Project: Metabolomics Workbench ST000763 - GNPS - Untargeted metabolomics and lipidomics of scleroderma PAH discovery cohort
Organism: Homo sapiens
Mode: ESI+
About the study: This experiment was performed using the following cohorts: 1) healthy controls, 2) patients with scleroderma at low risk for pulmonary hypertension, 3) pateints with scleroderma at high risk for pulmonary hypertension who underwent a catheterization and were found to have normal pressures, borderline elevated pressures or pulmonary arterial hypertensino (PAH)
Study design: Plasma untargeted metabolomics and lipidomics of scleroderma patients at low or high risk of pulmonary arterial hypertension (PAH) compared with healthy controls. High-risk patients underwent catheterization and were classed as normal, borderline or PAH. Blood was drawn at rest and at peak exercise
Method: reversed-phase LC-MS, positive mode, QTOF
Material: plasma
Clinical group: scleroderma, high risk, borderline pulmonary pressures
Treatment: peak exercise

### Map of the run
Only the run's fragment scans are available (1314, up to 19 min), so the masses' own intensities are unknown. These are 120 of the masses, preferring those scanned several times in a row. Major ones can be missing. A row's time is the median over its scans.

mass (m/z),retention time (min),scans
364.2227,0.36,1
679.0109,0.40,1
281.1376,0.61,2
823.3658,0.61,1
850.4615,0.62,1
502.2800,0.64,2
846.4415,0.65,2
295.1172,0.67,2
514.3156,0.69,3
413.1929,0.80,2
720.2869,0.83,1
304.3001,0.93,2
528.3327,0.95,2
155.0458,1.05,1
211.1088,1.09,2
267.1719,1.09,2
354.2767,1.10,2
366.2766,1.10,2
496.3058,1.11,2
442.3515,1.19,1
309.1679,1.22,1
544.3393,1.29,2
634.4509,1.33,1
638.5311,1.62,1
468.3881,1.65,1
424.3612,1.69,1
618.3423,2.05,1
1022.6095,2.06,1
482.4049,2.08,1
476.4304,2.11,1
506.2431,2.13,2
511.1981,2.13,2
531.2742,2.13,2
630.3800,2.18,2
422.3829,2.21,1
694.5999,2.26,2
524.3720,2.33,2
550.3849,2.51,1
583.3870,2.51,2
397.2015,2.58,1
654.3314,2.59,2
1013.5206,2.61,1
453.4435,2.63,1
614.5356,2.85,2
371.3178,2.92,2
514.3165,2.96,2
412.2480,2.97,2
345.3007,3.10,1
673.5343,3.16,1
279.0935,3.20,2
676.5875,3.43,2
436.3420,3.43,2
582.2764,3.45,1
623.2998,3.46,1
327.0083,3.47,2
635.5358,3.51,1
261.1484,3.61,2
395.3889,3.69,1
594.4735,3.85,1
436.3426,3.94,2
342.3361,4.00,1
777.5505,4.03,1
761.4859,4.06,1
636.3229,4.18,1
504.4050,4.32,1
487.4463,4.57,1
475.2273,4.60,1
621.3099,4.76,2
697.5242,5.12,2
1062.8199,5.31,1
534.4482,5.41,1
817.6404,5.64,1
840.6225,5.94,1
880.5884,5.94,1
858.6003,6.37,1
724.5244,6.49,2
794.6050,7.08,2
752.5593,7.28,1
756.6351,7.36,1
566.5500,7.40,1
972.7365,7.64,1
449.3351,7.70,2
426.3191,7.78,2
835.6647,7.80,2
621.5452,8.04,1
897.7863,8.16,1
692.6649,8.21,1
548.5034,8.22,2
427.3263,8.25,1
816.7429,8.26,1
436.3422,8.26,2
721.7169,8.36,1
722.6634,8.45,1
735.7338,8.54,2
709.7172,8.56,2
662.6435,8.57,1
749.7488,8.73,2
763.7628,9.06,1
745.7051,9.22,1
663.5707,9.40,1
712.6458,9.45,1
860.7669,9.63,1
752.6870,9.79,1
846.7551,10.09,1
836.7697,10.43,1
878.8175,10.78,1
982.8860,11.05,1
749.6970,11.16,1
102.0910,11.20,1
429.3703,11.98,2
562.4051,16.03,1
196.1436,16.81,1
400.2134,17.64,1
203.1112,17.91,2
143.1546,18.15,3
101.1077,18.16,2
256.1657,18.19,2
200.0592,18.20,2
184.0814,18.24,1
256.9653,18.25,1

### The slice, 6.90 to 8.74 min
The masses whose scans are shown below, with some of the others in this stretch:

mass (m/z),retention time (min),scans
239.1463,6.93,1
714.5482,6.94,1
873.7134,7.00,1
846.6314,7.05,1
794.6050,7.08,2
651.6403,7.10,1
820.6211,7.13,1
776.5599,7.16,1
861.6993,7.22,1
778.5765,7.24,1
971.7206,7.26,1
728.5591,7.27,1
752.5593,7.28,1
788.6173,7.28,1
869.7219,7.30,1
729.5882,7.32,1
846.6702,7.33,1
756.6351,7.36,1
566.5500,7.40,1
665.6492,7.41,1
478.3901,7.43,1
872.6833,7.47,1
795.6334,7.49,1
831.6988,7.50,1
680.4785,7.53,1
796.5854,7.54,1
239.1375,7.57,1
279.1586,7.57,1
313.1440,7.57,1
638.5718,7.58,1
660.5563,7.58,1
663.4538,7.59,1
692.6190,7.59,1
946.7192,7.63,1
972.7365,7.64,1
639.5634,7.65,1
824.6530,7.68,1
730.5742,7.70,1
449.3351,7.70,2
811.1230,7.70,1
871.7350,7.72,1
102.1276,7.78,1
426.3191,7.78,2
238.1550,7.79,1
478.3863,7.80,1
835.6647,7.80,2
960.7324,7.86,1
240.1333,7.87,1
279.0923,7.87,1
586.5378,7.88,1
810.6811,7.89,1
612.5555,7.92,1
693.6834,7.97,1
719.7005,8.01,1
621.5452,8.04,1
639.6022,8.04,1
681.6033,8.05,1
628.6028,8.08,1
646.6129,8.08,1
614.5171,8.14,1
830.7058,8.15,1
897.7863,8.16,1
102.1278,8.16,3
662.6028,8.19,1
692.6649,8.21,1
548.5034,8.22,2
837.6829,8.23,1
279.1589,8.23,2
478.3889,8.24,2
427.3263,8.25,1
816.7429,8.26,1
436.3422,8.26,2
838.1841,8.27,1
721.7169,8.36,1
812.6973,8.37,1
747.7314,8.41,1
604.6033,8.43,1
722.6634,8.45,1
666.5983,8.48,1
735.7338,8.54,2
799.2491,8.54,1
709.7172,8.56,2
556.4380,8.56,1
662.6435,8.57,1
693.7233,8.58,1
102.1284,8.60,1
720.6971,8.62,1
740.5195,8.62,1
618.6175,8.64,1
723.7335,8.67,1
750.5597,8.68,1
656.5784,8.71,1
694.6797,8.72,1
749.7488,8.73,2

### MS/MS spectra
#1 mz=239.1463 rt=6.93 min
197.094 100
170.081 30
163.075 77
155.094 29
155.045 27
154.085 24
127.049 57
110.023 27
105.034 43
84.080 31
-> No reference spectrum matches. No formula scored well. Low-mass fragments fit 84.080 C5H10N+. Possible markers: 84.080 (lysine or pipecolate immonium).

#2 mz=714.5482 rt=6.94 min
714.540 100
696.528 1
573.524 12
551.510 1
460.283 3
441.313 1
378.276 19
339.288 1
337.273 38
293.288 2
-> Ion formula probably C40H77NO7P+. A better scan would help confirm this. (p = 0.70).
Fragment ions: 714.540 precursor; 573.524 C38H69O3+; 460.283 C23H43NO6P+; 378.276 C19H41NO4P+; 337.273 C21H37O3+

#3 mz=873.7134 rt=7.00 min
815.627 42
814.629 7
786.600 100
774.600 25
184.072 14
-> Ion formula probably C49H97N2O10+.

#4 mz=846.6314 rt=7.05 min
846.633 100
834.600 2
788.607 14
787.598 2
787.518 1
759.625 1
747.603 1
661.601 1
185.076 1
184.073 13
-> Ion C50H89NO7P+, likely [M+H]+ of C50H88NO7P; structure open. (p = 0.81).
Fragment ions: 846.633 precursor; 788.607 C48H85O6P+•; 787.598 C48H84O6P+; 747.603 C46H84O5P+; 184.073 C5H15NO4P+

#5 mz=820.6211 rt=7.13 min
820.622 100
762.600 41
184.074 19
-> Ion formula probably C48H87NO7P+. A better scan would help confirm this.

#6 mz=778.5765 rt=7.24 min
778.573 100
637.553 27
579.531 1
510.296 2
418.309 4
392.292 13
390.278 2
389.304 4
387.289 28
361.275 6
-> A weak lead: PE O-40:6, C45H80NO7P, [M+H]+. (p = 0.55).
Fragment ions: 778.573 precursor; 510.296 C27H45NO6P+; 392.292 C20H43NO4P+; 389.304 C25H41O3+; 387.289 C25H39O3+; 361.275 C23H37O3+

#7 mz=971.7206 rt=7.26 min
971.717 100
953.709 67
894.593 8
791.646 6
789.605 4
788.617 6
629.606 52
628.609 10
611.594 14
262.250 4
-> Ion formula probably C54H100NO13+. What was isolated is the M+1 isotope of that ion.

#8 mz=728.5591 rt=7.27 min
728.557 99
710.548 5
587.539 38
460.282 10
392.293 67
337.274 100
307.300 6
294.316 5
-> A weak lead: PE O-36:3, C41H78NO7P, [M+H]+. (p = 0.52).
Fragment ions: 728.557 precursor; 710.548 C41H77NO6P+; 587.539 C39H71O3+; 460.282 C23H43NO6P+; 337.274 C21H37O3+; 307.300 C21H39O+; 294.316 C20H40N+

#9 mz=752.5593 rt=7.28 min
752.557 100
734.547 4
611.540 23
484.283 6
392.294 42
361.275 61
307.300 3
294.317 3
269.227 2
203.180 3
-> Composition C43H79NO7P+; not identified further. (p = 0.99).
Fragment ions: 752.557 precursor; 734.547 C43H77NO6P+; 611.540 C41H71O3+; 484.283 C25H43NO6P+; 361.275 C23H37O3+; 307.300 C21H39O+; 294.317 C20H40N+; 203.180 C15H23+

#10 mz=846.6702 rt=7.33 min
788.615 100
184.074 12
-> Ion formula probably C46H93N3O8P+. Another ion of the same compound would help confirm this. (p = 0.59).
Fragment ions: 788.615 C44H87NO8P+; 184.074 C5H15NO4P+

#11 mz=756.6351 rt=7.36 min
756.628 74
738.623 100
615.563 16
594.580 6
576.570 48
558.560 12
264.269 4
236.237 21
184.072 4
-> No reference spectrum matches. No formula scored well. Precursor loses H2O to 738.623, C6H12O6 to 576.570.

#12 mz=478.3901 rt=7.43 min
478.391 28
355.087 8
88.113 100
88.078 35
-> Ion formula probably C29H52NO4+. (p = 0.82). Class: Steroids and steroid derivatives.
Fragment ions: 478.391 precursor; 88.113 C5H14N+

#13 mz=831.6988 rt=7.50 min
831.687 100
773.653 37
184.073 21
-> Probably SM 42:1;O3, C47H95N2O7P, as [M+H]+. A better scan would help confirm this. (p = 0.73).
Fragment ions: 831.687 precursor; 773.653 C44H90N2O6P+; 184.073 C5H15NO4P+

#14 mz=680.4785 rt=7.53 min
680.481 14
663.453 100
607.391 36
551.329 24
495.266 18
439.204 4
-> [M+NH4]+ of C42H63O4P, probably Tris(2,4-di-tert-butylphenyl)phosphate, CC(C)(C)c1ccc(OP(=O)(Oc2ccc(C(C)(C)C)cc2C(C)(C)C)Oc2ccc(C(C)(C)C)cc2C(C)(C)C)c(C(C)(C)C)c1. (p = 0.73). Class: Organic phosphoric acids and derivatives.
Possible structures for C42H63O4P [M+NH4]+ (probability): 73% Tris(2,4-di-tert-butylphenyl)phosphate, CC(C)(C)c1ccc(OP(=O)(Oc2ccc(C(C)(C)C)cc2C(C)(C)C)Oc2ccc(C(C)(C)C)cc2C(C)(C)C)c(C(C)(C)C)c1; 4% tris(3,5-ditert-butylphenyl) phosphate, CC(C)(C)c1cc(OP(=O)(Oc2cc(C(C)(C)C)cc(C(C)(C)C)c2)Oc2cc(C(C)(C)C)cc(C(C)(C)C)c2)cc(C(C)(C)C)c1; 23% not listed
Fragment ions: 680.481 precursor; 663.453 C42H64O4P+; 607.391 C38H56O4P+; 551.329 C34H48O4P+; 495.266 C30H40O4P+; 439.204 C26H32O4P+

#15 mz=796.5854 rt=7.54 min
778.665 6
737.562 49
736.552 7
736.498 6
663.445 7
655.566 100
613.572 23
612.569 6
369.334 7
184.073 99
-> Composition C45H83NO8P+; not identified further. (p = 0.99).
Fragment ions: 655.566 C43H75O4+; 184.073 C5H15NO4P+

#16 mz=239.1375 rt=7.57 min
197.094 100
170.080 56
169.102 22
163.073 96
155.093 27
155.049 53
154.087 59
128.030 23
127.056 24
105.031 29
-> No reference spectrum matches. No formula scored well.

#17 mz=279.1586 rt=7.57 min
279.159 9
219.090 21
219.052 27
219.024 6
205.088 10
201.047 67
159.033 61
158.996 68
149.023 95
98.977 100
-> Probably not a sample metabolite as such: calcium adduct ion, CaC10H27N2O4+. (p = 0.73)

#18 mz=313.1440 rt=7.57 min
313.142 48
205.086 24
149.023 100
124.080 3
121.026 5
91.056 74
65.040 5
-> [M+H]+ of C19H20O4; probably Benzyl butyl phthalate, CCCCOC(=O)c1ccccc1C(=O)OCc1ccccc1 or a near isomer. (p = 0.80). Class: Benzene and substituted derivatives. A better scan would help confirm this.
Fragment ions: 313.142 precursor; 205.086 C12H13O3+; 149.023 C8H5O3+

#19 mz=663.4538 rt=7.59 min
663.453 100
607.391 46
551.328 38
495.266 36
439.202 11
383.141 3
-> Comes out with scan 14, and together they fit one molecule, C42H63O4P, as [M+NH4]+ there and [M+H]+ here. Putatively Tris(2,4-di-tert-butylphenyl)phosphate (C42H63O4P, [M+H]+): CC(C)(C)c1ccc(OP(=O)(Oc2ccc(C(C)(C)C)cc2C(C)(C)C)Oc2ccc(C(C)(C)C)cc2C(C)(C)C)c(C(C)(C)C)c1. (Organic acids and derivatives > Organic phosphoric acids and derivatives).
Fragment ions: 663.453 precursor; 607.391 C38H56O4P+; 551.328 C34H48O4P+; 495.266 C30H40O4P+; 439.202 C26H32O4P+; 383.141 C22H24O4P+

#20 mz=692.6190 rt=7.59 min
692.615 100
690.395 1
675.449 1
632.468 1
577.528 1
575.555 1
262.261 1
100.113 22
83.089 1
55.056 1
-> Ion formula probably C43H82NO5+. A better scan would help confirm this.

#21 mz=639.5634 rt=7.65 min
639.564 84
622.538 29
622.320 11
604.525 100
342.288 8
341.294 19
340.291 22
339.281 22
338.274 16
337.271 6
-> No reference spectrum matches. No formula scored well. Precursor loses NH3 to 622.538, H2O + NH3 to 604.525.

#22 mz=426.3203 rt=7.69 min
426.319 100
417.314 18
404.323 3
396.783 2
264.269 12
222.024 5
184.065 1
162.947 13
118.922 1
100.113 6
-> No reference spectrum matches. No formula scored well. Precursor loses C6H10O5 to 264.269. Low-mass fragments fit 100.113 C6H14N+.

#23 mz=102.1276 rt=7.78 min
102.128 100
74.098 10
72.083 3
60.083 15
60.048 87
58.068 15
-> Ion formula probably C6H16N+. Some main peaks are unassigned, so the spectrum may be mixed.

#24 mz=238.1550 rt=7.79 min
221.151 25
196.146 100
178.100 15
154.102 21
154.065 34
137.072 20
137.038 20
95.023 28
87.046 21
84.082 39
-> Ion formula probably C12H20N3O2+. A better scan would help confirm this. (p = 0.73).
Fragment ions: 221.151 C12H19N3O+•; 196.146 C10H18N3O+; 178.100 C11H14O2+•; 84.082 C5H10N+

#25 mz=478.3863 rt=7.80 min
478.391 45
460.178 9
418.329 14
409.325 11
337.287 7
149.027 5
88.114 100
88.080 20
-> Ion formula probably C29H52NO4+. A better scan would help confirm this.

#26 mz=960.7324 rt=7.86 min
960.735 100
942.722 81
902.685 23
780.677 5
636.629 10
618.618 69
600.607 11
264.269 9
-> Ion C53H102NO13+, likely [M+H]+ of C53H101NO13; structure open. (p = 0.99). Class: Sphingolipids.
Fragment ions: 960.735 precursor; 942.722 C53H100NO12+; 780.677 C47H90NO7+; 636.629 C41H82NO3+; 618.618 C41H80NO2+; 600.607 C41H78NO+; 264.269 C18H34N+

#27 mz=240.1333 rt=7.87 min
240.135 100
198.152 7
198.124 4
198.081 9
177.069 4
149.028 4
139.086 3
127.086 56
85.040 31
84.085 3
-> Ion formula probably C11H18N3O3+. (p = 0.59).
Fragment ions: 240.135 precursor; 198.124 C9H16N3O2+; 139.086 C7H11N2O+; 127.086 C6H11N2O+; 85.040 C3H5N2O+

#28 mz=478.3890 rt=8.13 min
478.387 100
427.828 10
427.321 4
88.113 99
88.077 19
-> Ion formula probably C29H52NO4+. A better scan would help confirm this.

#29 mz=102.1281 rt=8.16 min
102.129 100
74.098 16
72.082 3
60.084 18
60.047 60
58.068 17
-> Ion formula probably C6H16N+.

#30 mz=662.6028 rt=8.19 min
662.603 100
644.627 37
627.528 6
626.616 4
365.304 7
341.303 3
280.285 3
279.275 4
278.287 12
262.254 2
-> Ion formula probably C40H81NNaO4+. Another ion of the same compound would help confirm this.

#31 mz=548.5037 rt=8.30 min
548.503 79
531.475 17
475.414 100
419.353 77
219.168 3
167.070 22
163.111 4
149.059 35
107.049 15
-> [M+NH4]+ of C35H62O3; probably Irganox 1076, CCCCCCCCCCCCCCCCCCOC(=O)CCc1cc(C(C)(C)C)c(O)c(C(C)(C)C)c1 or a near isomer. (p = 0.87). Class: Fatty Acyls.
Possible structures for C35H62O3 [M+NH4]+ (probability): 39% Irganox 1076, CCCCCCCCCCCCCCCCCCOC(=O)CCc1cc(C(C)(C)C)c(O)c(C(C)(C)C)c1; 3% octadecyl 3-(2,3-ditert-butyl-4-hydroxyphenyl)propanoate, CCCCCCCCCCCCCCCCCCOC(=O)CCc1ccc(O)c(C(C)(C)C)c1C(C)(C)C; 58% not listed
Fragment ions: 548.503 precursor; 531.475 C35H63O3+; 475.414 C31H55O3+; 419.353 C27H47O3+; 167.070 C9H11O3+; 149.059 C9H9O2+; 107.049 C7H7O+

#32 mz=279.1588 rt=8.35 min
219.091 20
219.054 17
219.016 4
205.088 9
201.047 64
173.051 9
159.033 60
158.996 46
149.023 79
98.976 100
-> Probably not a sample metabolite as such: calcium adduct ion, CaC10H27N2O4+. (p = 0.73)

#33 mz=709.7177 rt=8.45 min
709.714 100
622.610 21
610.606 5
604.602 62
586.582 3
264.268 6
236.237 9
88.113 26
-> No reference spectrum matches. Ranked ion formulas (unconfirmed): C45H93N2O3+, score 0.09. Low-mass fragments fit 88.113 C5H14N+.

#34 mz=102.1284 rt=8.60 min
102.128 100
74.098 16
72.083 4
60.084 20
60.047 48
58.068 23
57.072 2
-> Ion formula probably C6H16N+.

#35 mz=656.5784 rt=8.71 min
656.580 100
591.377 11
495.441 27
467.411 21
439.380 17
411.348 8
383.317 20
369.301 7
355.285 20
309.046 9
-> Ion C39H78NO6+, likely [M+NH4]+ of C39H74O6; structure open. (p = 0.98). Class: Glycerolipids.
Fragment ions: 656.580 precursor; 495.441 C31H59O4+; 467.411 C29H55O4+; 439.380 C27H51O4+; 411.348 C25H47O4+; 383.317 C23H43O4+; 369.301 C22H41O4+; 355.285 C21H39O4+

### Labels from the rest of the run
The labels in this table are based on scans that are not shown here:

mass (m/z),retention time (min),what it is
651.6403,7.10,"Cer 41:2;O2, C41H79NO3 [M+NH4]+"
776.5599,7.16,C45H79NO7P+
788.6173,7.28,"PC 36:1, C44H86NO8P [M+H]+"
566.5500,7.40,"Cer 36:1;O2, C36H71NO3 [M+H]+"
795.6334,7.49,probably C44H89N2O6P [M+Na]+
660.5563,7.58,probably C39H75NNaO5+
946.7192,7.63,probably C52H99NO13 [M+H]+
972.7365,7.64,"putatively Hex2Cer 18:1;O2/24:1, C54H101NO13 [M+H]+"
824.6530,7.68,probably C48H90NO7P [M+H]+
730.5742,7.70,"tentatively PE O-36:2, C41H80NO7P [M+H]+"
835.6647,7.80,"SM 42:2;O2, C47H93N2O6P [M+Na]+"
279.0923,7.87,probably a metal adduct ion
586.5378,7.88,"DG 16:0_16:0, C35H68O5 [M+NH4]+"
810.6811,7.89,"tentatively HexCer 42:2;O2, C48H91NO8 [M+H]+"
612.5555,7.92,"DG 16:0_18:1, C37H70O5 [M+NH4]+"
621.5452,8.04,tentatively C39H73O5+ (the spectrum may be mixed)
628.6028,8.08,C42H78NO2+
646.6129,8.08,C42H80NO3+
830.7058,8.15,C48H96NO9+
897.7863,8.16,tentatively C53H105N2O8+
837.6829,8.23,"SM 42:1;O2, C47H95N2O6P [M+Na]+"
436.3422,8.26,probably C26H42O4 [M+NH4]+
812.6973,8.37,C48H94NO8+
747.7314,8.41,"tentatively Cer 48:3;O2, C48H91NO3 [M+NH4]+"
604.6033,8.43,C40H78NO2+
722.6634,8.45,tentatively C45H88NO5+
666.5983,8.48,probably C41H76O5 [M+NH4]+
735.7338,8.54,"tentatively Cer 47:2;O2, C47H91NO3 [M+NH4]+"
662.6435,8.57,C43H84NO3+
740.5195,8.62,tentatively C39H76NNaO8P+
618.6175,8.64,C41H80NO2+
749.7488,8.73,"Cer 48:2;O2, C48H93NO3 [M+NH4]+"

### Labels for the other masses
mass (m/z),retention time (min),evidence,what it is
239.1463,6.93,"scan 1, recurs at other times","unknown (perhaps background, or a peak's tail)"
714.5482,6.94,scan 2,tentatively C40H77NO7P+
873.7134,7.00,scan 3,tentatively C49H97N2O10+
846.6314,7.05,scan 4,probably C50H88NO7P [M+H]+
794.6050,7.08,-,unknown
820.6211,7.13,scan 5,tentatively C48H87NO7P+
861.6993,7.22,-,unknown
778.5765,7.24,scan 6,"tentatively PE O-40:6, C45H80NO7P [M+H]+"
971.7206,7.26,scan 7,perhaps an isotope peak of C54H100NO13+
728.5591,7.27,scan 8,"tentatively PE O-36:3, C41H78NO7P [M+H]+"
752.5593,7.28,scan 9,C43H79NO7P+
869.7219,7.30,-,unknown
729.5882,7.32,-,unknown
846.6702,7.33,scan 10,tentatively C46H93N3O8P+
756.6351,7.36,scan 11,unknown
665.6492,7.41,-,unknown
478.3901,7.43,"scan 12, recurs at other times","tentatively C29H52NO4+ (perhaps background, or a peak's tail)"
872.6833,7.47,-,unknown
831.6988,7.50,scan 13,"likely SM 42:1;O3, C47H95N2O7P [M+H]+"
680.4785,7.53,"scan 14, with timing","probably [M+NH4]+ of the molecule that gives 663.4538 (putatively Tris(2,4-di-tert-butylphenyl)phosphate), usually a lab contaminant"
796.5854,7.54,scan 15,C45H83NO8P+
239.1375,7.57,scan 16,unknown
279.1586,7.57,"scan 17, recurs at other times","probably a calcium adduct ion (perhaps background, or a peak's tail)"
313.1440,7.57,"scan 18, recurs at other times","likely Benzyl butyl phthalate or an isomer, C19H20O4 [M+H]+, usually a lab contaminant (perhaps background, or a peak's tail)"
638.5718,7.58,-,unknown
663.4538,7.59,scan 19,"putatively Tris(2,4-di-tert-butylphenyl)phosphate, C42H63O4P [M+H]+, usually a lab contaminant"
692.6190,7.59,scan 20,tentatively C43H82NO5+
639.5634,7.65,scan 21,unknown
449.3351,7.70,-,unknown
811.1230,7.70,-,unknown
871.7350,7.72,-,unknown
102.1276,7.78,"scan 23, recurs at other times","tentatively C6H16N+ (the spectrum may be mixed) (perhaps background, or a peak's tail)"
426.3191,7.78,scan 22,unknown
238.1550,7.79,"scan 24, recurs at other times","tentatively C12H20N3O2+ (perhaps background, or a peak's tail)"
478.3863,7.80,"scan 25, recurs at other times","tentatively C29H52NO4+ (perhaps background, or a peak's tail)"
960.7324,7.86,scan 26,probably C53H101NO13 [M+H]+
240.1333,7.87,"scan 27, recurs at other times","tentatively C11H18N3O3+ (perhaps background, or a peak's tail)"
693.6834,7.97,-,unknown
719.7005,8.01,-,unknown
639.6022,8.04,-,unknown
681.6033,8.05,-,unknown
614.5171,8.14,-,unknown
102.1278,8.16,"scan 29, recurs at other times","tentatively C6H16N+ (perhaps background, or a peak's tail)"
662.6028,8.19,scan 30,tentatively C40H81NNaO4+
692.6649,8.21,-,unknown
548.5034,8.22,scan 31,"likely Irganox 1076 or an isomer, C35H62O3 [M+NH4]+, usually a lab contaminant"
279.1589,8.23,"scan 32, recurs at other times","probably a calcium adduct ion (perhaps background, or a peak's tail)"
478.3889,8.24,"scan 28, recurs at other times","tentatively C29H52NO4+ (perhaps background, or a peak's tail)"
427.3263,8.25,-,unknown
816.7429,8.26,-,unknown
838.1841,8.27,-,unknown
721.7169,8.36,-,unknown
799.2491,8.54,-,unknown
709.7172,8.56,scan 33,unknown
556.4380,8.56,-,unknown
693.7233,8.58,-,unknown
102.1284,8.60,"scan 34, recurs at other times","tentatively C6H16N+ (perhaps background, or a peak's tail)"
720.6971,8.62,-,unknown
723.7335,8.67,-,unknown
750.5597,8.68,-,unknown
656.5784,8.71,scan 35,probably C39H74O6 [M+NH4]+
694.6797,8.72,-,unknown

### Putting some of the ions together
- At 7.59 min, 2 masses probably come from one molecule, putatively Tris(2,4-di-tert-butylphenyl)phosphate (C42H63O4P), usually a lab contaminant: 663.4538 [M+H]+ and 680.4785 [M+NH4]+.